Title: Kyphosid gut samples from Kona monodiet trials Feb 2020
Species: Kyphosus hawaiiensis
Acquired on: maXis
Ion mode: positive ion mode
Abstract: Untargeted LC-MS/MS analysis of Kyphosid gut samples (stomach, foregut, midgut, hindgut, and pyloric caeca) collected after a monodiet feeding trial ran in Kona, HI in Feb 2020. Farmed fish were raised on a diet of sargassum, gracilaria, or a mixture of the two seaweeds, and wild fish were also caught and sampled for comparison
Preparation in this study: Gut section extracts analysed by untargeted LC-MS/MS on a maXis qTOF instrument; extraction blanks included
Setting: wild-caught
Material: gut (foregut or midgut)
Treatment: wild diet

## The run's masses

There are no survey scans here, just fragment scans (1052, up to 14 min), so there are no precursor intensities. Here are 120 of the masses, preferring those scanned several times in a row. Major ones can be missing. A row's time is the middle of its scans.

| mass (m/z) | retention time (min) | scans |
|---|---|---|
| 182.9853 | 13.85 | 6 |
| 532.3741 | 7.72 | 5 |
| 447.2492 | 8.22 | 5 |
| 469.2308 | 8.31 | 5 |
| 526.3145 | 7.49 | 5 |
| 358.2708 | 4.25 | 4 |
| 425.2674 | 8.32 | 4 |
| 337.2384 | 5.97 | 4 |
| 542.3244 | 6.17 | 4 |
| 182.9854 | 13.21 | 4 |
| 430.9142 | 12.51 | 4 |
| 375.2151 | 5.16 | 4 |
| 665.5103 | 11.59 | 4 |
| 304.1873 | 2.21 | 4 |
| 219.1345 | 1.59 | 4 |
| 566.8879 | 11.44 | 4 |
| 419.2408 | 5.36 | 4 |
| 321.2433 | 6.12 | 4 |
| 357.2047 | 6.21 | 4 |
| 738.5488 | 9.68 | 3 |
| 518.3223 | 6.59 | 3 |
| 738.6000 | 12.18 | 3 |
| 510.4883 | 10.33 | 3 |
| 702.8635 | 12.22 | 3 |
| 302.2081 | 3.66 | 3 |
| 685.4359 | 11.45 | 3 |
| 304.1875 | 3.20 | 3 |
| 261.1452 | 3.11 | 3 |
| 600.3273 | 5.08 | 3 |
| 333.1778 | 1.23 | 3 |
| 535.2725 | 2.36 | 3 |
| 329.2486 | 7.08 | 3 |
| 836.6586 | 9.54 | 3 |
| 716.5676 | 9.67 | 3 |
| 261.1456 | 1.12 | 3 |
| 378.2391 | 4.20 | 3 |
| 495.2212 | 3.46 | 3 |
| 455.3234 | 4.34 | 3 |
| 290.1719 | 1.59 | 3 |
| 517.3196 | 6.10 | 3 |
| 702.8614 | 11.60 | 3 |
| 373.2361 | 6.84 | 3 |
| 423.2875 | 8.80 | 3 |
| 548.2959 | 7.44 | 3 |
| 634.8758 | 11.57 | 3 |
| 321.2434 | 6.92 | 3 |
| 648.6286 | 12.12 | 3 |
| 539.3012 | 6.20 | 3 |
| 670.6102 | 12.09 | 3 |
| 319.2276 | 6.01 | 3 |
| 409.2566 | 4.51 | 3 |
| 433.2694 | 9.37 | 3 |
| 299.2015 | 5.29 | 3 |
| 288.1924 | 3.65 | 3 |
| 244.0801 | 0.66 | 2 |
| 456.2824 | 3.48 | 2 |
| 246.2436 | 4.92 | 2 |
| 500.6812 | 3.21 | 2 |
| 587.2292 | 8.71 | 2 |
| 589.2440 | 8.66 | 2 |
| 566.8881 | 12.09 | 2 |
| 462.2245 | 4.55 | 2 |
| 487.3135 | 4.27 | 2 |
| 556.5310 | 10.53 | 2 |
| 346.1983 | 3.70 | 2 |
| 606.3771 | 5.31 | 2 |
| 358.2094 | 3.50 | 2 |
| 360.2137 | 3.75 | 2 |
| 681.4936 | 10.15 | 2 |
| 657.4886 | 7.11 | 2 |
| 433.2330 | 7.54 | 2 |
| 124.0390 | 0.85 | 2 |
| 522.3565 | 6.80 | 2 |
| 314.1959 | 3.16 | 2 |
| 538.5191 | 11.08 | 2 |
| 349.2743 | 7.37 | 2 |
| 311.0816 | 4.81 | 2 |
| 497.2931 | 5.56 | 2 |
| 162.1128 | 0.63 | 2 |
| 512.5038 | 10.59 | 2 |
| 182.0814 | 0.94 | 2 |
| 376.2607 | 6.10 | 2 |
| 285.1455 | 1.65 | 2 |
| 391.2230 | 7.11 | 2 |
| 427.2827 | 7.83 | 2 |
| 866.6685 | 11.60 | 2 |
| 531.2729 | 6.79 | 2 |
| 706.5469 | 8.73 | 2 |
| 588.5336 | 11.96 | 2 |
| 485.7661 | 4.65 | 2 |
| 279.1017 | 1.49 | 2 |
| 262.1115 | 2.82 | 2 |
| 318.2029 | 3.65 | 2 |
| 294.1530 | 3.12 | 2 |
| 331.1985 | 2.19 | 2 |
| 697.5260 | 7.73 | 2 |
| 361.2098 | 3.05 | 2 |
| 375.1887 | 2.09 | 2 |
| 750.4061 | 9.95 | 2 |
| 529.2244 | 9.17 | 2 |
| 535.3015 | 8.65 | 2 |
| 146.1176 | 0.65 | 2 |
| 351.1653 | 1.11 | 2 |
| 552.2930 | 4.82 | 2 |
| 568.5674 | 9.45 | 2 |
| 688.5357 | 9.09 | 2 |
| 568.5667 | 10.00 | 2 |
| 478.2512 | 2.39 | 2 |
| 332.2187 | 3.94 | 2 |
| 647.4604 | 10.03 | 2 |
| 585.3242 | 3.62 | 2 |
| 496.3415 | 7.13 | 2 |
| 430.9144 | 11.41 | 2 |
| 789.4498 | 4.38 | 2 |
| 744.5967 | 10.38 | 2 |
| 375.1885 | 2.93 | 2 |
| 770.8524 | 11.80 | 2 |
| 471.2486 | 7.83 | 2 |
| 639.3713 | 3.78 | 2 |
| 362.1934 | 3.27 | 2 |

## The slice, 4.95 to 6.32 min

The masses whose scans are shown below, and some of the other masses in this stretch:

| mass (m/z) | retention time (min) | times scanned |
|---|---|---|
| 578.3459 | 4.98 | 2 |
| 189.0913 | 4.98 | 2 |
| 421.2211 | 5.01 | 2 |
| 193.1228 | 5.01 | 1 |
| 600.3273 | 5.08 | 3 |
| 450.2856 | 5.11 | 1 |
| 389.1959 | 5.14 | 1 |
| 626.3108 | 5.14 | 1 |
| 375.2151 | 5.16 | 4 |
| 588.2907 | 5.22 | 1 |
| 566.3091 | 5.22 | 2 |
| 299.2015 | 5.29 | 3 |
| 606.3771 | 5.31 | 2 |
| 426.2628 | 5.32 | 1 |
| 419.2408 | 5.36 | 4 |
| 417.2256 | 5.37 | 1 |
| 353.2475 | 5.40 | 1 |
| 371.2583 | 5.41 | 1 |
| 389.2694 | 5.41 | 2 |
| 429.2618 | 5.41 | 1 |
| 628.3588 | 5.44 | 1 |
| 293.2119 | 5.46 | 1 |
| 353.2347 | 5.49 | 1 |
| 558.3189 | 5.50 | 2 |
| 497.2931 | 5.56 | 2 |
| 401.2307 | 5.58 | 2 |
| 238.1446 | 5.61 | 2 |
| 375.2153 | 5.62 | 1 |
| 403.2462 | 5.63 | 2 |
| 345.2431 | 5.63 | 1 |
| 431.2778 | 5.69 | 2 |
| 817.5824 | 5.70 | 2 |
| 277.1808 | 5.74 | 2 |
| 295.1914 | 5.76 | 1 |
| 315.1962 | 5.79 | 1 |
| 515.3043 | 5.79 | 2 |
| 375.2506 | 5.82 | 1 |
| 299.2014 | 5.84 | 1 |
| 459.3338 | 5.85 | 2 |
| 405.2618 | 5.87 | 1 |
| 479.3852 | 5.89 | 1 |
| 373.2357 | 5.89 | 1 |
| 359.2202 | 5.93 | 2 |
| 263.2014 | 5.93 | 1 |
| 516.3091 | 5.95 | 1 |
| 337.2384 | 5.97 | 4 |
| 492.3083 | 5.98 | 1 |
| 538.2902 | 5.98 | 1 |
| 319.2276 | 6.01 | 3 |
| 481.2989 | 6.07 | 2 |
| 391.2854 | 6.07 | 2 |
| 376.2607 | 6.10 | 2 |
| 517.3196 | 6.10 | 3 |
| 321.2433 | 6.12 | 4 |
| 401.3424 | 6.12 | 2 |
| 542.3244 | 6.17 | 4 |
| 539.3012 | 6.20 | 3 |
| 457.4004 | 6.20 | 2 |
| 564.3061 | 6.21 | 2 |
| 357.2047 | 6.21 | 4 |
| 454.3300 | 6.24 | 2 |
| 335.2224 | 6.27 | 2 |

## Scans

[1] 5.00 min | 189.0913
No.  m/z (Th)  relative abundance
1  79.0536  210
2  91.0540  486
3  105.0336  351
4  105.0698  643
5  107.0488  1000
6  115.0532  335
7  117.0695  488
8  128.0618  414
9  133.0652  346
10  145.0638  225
Composition C12H13O2+; not identified further. Estimated probability 1.00.

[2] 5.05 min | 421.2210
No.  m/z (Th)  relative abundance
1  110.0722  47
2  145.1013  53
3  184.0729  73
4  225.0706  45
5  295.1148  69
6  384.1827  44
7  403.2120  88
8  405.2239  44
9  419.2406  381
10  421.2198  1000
Ion formula probably C21H34NaO7+.

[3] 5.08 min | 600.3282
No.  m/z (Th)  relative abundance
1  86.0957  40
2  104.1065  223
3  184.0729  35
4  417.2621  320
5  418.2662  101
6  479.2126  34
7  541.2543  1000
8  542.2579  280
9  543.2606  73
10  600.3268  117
Likely formula C28H52NO9P ([M+Na]+, ion C28H52NNaO9P+). Estimated probability 0.93. Class: Glycerophospholipids.

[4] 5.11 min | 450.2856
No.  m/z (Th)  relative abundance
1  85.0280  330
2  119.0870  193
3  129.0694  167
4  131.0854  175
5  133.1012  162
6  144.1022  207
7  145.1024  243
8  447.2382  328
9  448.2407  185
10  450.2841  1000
By mass alone: 144.1022 C7H14NO2+, 133.1012 C10H13+, 131.0854 C10H11+, 129.0694 C10H9+, 85.0280 C4H5O2+. Formula: undetermined. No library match.

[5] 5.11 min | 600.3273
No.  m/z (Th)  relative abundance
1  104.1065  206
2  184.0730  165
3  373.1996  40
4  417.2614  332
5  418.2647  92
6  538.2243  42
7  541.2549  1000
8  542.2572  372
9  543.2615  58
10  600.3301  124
Likely formula C28H52NO9P ([M+Na]+, ion C28H52NNaO9P+). Estimated probability 0.92. Class: Glycerophospholipids.

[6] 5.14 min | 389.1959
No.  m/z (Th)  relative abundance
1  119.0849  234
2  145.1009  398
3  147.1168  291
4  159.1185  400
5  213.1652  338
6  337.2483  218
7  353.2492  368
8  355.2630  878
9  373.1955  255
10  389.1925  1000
By mass alone: 147.1168 C11H15+, 145.1009 C11H13+, 119.0849 C9H11+. Formula: undetermined. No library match.

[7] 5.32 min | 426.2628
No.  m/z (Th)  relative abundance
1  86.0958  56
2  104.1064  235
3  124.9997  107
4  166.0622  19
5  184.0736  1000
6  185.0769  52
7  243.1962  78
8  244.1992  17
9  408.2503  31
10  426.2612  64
lysophosphatidylcholine; LPC 11:0; C19H40NO7P; [M+H]+. The spectrum gives chain length, not branching or attachment site.

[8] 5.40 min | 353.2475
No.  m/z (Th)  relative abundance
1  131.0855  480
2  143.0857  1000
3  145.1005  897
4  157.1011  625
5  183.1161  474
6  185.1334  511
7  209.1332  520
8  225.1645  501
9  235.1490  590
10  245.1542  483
Composition C24H33O2+; not identified further. Estimated probability 1.00. Class: Steroids and steroid derivatives.

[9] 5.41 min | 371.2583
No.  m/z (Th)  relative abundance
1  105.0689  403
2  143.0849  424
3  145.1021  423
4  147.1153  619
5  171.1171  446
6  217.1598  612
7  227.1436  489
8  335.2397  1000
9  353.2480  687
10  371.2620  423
Composition C24H35O3+; not identified further. Estimated probability 0.99.

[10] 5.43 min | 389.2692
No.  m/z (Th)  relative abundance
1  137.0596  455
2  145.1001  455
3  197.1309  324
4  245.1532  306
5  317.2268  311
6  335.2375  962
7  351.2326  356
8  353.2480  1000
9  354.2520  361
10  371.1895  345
Composition C24H37O4+; not identified further. Estimated probability 1.00. Class: Steroids and steroid derivatives.

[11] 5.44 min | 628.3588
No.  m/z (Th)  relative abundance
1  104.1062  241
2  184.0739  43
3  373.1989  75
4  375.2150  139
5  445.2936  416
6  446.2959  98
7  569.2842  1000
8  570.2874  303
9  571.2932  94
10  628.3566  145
Losses from the precursor: C3H9N to 569.2842. Ion formula probably C30H56NNaO9P+. This spectrum alone may not be enough to confirm it. Estimated probability 0.51.

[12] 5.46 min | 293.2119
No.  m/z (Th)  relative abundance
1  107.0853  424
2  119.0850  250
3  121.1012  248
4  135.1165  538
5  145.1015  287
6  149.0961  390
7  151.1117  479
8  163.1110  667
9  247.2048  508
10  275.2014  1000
Composition C18H29O3+; not identified further. Estimated probability 0.99.
Possible structures for C18H28O3 [M+H]+ (probability): 8% FA 18:4+1O, CCC=CCC1C(=O)C=CC1CCCCCCCC(=O)O; 4% 10-OPDA, CCC=CCC1C=CC(=O)C1CCCCCCCC(=O)O; 88% not listed

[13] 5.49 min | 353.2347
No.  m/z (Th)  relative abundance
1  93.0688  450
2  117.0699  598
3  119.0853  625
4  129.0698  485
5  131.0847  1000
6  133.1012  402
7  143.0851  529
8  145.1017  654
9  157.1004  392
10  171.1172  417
Likely formula C20H32O5 ([M+H]+, ion C20H33O5+). Estimated probability 0.70.

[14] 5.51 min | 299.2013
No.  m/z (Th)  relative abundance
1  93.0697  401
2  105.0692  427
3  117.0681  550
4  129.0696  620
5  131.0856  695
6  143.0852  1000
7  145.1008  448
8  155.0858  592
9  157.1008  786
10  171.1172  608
Composition C20H27O2+; not identified further. Estimated probability 1.00.

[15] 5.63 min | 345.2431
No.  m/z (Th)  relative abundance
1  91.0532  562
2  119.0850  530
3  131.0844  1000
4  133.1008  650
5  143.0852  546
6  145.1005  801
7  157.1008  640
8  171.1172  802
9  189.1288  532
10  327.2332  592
Composition C22H33O3+; not identified further. Estimated probability 1.00.

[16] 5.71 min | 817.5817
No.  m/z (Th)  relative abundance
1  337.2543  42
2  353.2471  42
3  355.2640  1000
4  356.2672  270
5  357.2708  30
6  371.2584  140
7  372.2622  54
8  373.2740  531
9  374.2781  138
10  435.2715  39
Composition C48H81O10+; not identified further. Estimated probability 1.00.

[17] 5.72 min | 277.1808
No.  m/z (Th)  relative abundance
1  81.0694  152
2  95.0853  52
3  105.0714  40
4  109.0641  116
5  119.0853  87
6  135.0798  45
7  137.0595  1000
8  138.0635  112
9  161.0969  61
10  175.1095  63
Composition C17H25O3+; not identified further. Estimated probability 1.00.

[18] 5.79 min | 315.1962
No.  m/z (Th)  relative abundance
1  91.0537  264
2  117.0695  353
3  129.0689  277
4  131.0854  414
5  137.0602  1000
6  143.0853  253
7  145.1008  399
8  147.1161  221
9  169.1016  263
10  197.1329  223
Composition C20H27O3+; not identified further. Estimated probability 0.97.

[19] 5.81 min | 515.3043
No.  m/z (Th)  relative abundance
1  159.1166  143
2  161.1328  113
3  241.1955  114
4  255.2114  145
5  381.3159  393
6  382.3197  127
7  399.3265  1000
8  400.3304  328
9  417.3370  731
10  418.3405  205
Likely formula C27H46O7S ([M+H]+, ion C27H47O7S+). Estimated probability 0.82. Class: Steroids and steroid derivatives.

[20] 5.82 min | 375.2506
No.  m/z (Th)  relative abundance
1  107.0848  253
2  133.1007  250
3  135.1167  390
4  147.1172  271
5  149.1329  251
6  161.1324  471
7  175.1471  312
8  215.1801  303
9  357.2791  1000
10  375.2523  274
Ion formula probably C23H35O4+. Estimated probability 0.78.

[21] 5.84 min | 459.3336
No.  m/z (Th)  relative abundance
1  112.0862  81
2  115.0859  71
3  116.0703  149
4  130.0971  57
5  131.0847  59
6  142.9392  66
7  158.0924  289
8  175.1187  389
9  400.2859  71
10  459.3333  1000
Likely formula C26H42N4O3 ([M+H]+, ion C26H43N4O3+). Estimated probability 0.99. Class: Carboxylic acids and derivatives.

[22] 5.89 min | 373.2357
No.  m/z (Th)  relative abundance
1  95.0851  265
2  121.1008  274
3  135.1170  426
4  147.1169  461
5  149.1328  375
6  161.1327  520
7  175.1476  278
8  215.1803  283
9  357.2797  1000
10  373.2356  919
Likely formula C21H34O4 ([M+Na]+, ion C21H34NaO4+). Estimated probability 0.72.
Possible structures for C21H34O4 [M+Na]+ (probability): 21% Tetrahydrocorticosterone, CC12CC(O)C3C(CCC4CC(O)CCC43C)C1CCC2C(=O)CO; 7% 3,16,17-trihydroxy-17-acetyl-androstane, CC(=O)C1(O)C(O)CC2C3CCC4CC(O)CCC4(C)C3CCC21C; 6% COC(=O)C1CC(O)C2C3CCC4CC(O)CCC4(C)C3CCC12C; 5% COC(=O)C1CCC2C3CCC4CC(O)CCC4(C)C3CC(O)C12C; 61% not listed

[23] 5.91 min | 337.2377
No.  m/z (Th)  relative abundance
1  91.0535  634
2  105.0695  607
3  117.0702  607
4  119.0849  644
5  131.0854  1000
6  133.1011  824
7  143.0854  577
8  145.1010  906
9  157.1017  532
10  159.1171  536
Composition C20H33O4+; not identified further. Estimated probability 1.00.

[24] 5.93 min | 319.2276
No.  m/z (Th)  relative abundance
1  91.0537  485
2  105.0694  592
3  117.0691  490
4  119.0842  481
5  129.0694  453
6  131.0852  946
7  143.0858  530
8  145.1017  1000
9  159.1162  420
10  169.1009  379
Composition C20H31O3+; not identified further. Estimated probability 1.00.

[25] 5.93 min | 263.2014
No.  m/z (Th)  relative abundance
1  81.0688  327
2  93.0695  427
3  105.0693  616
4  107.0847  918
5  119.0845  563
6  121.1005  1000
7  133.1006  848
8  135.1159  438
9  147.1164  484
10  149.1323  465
Composition C17H27O2+; not identified further. Estimated probability 1.00.

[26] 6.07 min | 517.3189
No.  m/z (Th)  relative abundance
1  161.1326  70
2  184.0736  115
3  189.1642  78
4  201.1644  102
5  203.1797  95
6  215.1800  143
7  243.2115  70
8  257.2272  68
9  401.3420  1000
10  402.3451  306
Likely formula C27H48O7S ([M+H]+, ion C27H49O7S+). Estimated probability 0.94. Class: Steroids and steroid derivatives.
Possible structures for C27H48O7S [M+H]+ (probability): 7% CC(CO)CCCC(C)C1CCC2C3C(O)CC4C(O)C(OS(=O)(=O)O)CCC4(C)C3CCC12C; 7% CC(CCCC(CO)COS(=O)(=O)O)C1CCC2C3C(O)CC4CC(O)CCC4(C)C3CCC12C (in silico); 5% CC(CCCC(C)C1CCC2C3C(O)CC4C(O)C(O)CCC4(C)C3CCC12C)COS(=O)(=O)O; 81% not listed

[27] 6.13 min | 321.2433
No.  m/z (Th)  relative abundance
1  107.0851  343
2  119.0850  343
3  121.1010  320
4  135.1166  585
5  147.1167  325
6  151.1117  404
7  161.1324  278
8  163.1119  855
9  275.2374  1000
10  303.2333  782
Losses from the precursor: CH2O2 to 275.2374. [M+H]+ of C20H32O3; a weak lead is 12,15-Epoxy-13,14-dimethyloctadeca-12,14,16-trienoic acid, CC=Cc1oc(CCCCCCCCCCC(=O)O)c(C)c1C or something close to it. Estimated probability 0.56.

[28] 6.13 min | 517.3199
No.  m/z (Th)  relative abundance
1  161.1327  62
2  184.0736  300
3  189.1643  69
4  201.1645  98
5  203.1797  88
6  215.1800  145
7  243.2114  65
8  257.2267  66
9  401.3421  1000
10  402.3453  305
By mass alone: 161.1327 C12H17+. Formula: undetermined. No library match.

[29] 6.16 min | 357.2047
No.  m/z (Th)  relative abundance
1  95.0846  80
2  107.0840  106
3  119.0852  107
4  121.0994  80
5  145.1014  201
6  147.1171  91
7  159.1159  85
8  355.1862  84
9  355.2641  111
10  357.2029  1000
Likely formula C20H30O4 ([M+Na]+, ion C20H30NaO4+). Estimated probability 0.76.

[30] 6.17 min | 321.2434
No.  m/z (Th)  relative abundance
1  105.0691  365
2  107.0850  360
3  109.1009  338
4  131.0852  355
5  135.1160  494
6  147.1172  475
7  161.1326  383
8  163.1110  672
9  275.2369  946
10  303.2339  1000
Losses from the precursor: CH2O2 to 275.2369. Composition C20H33O3+; not identified further. Estimated probability 1.00.

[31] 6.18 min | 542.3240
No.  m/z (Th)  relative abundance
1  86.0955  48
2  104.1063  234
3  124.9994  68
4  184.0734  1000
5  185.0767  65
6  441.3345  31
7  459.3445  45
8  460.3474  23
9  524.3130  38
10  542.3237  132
LPC 20:5, C28H48NO7P, [M+H]+; lysophosphatidylcholine by its class-specific fragments. The chain is known only by its carbons and double bonds.

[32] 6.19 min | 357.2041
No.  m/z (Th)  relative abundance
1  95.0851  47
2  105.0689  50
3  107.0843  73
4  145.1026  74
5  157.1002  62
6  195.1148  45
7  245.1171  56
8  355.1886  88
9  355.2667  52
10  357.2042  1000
Likely formula C20H30O4 ([M+Na]+, ion C20H30NaO4+). Estimated probability 0.97.
Possible structures for C20H30O4 [M+Na]+ (probability): 5% CCC=CCC(O)C=CC(O)C1CC1C1CC=CCCCC(=O)O1; 5% CCC(O)C1CC2OC2C1C=CCC=CCC=CCCCC(=O)O; 90% not listed

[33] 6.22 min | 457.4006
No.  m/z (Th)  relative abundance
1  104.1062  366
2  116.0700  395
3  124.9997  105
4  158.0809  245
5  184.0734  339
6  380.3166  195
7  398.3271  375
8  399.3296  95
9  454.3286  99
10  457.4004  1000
Losses from the precursor: C3H9N to 398.3271. By mass alone: 158.0809 C7H12NO3+, 116.0700 C5H10NO2+, 104.1062 C5H14NO+. Often a marker: 104.1062 (choline); isomers are possible. Ranked ion formulas (unconfirmed): C26H53N2O4+, score 0.47. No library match.

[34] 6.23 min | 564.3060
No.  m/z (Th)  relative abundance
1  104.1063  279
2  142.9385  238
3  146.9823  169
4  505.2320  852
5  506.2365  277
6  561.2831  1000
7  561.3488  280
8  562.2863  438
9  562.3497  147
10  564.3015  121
Comes out with scan 31, and the two masses fit one molecule, C28H48NO7P, as [M+H]+ there and [M+Na]+ here. So this ion is probably C28H48NNaO7P+.

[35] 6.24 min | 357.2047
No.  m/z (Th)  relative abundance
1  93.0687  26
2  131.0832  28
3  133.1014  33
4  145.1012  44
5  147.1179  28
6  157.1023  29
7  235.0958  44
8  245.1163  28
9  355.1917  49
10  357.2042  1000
Likely formula C20H30O4 ([M+Na]+, ion C20H30NaO4+). Estimated probability 0.76.

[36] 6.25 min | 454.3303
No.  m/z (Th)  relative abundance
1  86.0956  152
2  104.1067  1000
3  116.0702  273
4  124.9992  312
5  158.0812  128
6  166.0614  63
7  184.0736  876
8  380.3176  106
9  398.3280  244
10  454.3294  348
Probably LPC O-14:0, C22H48NO6P, as [M+H]+. Estimated probability 0.76.

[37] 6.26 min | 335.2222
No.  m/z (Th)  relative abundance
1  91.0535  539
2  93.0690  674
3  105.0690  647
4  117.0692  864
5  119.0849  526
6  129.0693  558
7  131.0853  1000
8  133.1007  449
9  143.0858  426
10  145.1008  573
Appears at about the same time as scan 29, and together they fit one molecule, C20H30O4, as [M+Na]+ there and [M+H]+ here. The ion is then C20H31O4+.

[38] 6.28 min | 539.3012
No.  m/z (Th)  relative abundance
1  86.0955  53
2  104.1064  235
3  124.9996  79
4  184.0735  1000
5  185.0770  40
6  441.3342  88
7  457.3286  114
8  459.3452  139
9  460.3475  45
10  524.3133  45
By mass alone: 104.1064 C5H14NO+, 86.0955 C5H12N+. Often a marker: 104.1064 (choline); isomers are possible. Formula: undetermined. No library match.

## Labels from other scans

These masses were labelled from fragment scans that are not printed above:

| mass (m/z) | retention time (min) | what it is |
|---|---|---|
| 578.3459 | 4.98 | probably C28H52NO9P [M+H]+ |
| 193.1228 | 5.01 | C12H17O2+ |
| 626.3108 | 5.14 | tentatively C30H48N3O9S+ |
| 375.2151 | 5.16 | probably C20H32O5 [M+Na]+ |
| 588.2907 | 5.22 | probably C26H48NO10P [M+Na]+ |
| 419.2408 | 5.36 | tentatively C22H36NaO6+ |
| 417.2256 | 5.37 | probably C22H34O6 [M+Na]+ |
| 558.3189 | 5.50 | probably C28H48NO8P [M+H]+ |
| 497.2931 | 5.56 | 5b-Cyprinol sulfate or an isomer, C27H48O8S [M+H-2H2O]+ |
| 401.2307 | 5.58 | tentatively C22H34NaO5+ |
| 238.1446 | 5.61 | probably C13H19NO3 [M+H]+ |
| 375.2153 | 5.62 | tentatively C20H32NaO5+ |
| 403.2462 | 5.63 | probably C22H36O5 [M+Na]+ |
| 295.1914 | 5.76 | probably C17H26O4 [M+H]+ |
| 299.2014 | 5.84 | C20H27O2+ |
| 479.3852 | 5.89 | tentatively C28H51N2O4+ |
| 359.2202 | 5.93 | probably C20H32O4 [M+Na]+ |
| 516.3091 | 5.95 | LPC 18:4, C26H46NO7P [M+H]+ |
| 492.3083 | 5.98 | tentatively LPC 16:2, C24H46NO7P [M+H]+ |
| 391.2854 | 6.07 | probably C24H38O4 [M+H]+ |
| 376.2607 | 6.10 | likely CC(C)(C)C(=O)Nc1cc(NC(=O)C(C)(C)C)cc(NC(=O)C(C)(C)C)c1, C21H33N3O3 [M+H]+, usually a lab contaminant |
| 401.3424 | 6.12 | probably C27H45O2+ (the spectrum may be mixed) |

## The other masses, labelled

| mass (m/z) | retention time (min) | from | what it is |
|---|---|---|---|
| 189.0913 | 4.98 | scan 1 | C12H13O2+ |
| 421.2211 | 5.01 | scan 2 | tentatively C21H34NaO7+ |
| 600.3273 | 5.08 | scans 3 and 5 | probably C28H52NO9P [M+Na]+ |
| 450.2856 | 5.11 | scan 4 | unknown |
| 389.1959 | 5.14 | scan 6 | unknown |
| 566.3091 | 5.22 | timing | probably [M+H]+ of the molecule that gives 588.2907 (C26H48NO10P) |
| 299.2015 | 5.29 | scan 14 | C20H27O2+ |
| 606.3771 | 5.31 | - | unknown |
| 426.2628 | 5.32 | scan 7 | LPC 11:0, C19H40NO7P [M+H]+ |
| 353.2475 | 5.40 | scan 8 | C24H33O2+ |
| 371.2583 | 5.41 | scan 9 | C24H35O3+ |
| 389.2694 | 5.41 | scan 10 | C24H37O4+ |
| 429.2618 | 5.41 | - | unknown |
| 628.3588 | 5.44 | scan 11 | tentatively C30H56NNaO9P+ |
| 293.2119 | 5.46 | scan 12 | C18H29O3+ |
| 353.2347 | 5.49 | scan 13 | probably C20H32O5 [M+H]+ |
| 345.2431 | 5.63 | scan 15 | C22H33O3+ |
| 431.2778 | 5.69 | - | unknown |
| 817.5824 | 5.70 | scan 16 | C48H81O10+ |
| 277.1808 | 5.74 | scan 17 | C17H25O3+ |
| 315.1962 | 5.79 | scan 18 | C20H27O3+ |
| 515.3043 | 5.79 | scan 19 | probably C27H46O7S [M+H]+ |
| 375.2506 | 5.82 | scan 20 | tentatively C23H35O4+ |
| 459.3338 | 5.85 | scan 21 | probably C26H42N4O3 [M+H]+ |
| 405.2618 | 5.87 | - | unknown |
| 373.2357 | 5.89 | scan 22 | probably C21H34O4 [M+Na]+ |
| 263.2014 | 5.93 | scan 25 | C17H27O2+ |
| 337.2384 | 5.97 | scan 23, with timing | probably [M+H]+ of the molecule that gives 359.2202 (C20H32O4) |
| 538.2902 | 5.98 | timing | probably [M+Na]+ of the molecule that gives 516.3091 (LPC 18:4) |
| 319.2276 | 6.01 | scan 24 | C20H31O3+ |
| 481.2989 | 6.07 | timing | probably [M+H-2H2O]+ of the molecule that gives 517.3196 (C27H48O7S) |
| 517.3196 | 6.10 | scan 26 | probably C27H48O7S [M+H]+ |
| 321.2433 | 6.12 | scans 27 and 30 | tentatively 12,15-Epoxy-13,14-dimethyloctadeca-12,14,16-trienoic acid or an isomer, C20H32O3 [M+H]+ |
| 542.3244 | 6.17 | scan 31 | LPC 20:5, C28H48NO7P [M+H]+ |
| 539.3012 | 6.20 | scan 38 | unknown |
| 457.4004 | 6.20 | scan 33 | unknown |
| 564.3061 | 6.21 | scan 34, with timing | probably [M+Na]+ of the molecule that gives 542.3244 (LPC 20:5) |
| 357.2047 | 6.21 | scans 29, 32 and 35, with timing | probably [M+Na]+ of the molecule that gives 335.2224 (C20H30O4) |
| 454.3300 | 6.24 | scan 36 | likely LPC O-14:0, C22H48NO6P [M+H]+ |
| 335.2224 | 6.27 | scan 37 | probably C20H30O4 [M+H]+ |

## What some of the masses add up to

- At 5.22 min, 2 masses probably come from one molecule, C26H48NO10P: 588.2907 [M+Na]+ and 566.3091 [M+H]+.
- At 5.93 min, 2 masses probably come from one molecule, C20H32O4: 359.2202 [M+Na]+ and 337.2384 [M+H]+.
- At 5.95 min, 2 masses probably come from one molecule, LPC 18:4 (C26H46NO7P): 516.3091 [M+H]+ and 538.2902 [M+Na]+.
- At 6.10 min, 2 masses probably come from one molecule, C27H48O7S: 517.3196 [M+H]+ and 481.2989 [M+H-2H2O]+.
- At 6.17 min, 2 masses probably come from one molecule, LPC 20:5 (C28H48NO7P): 542.3244 [M+H]+ and 564.3061 [M+Na]+.
- At 6.27 min, 2 masses probably come from one molecule, C20H30O4: 335.2224 [M+H]+ and 357.2047 [M+Na]+.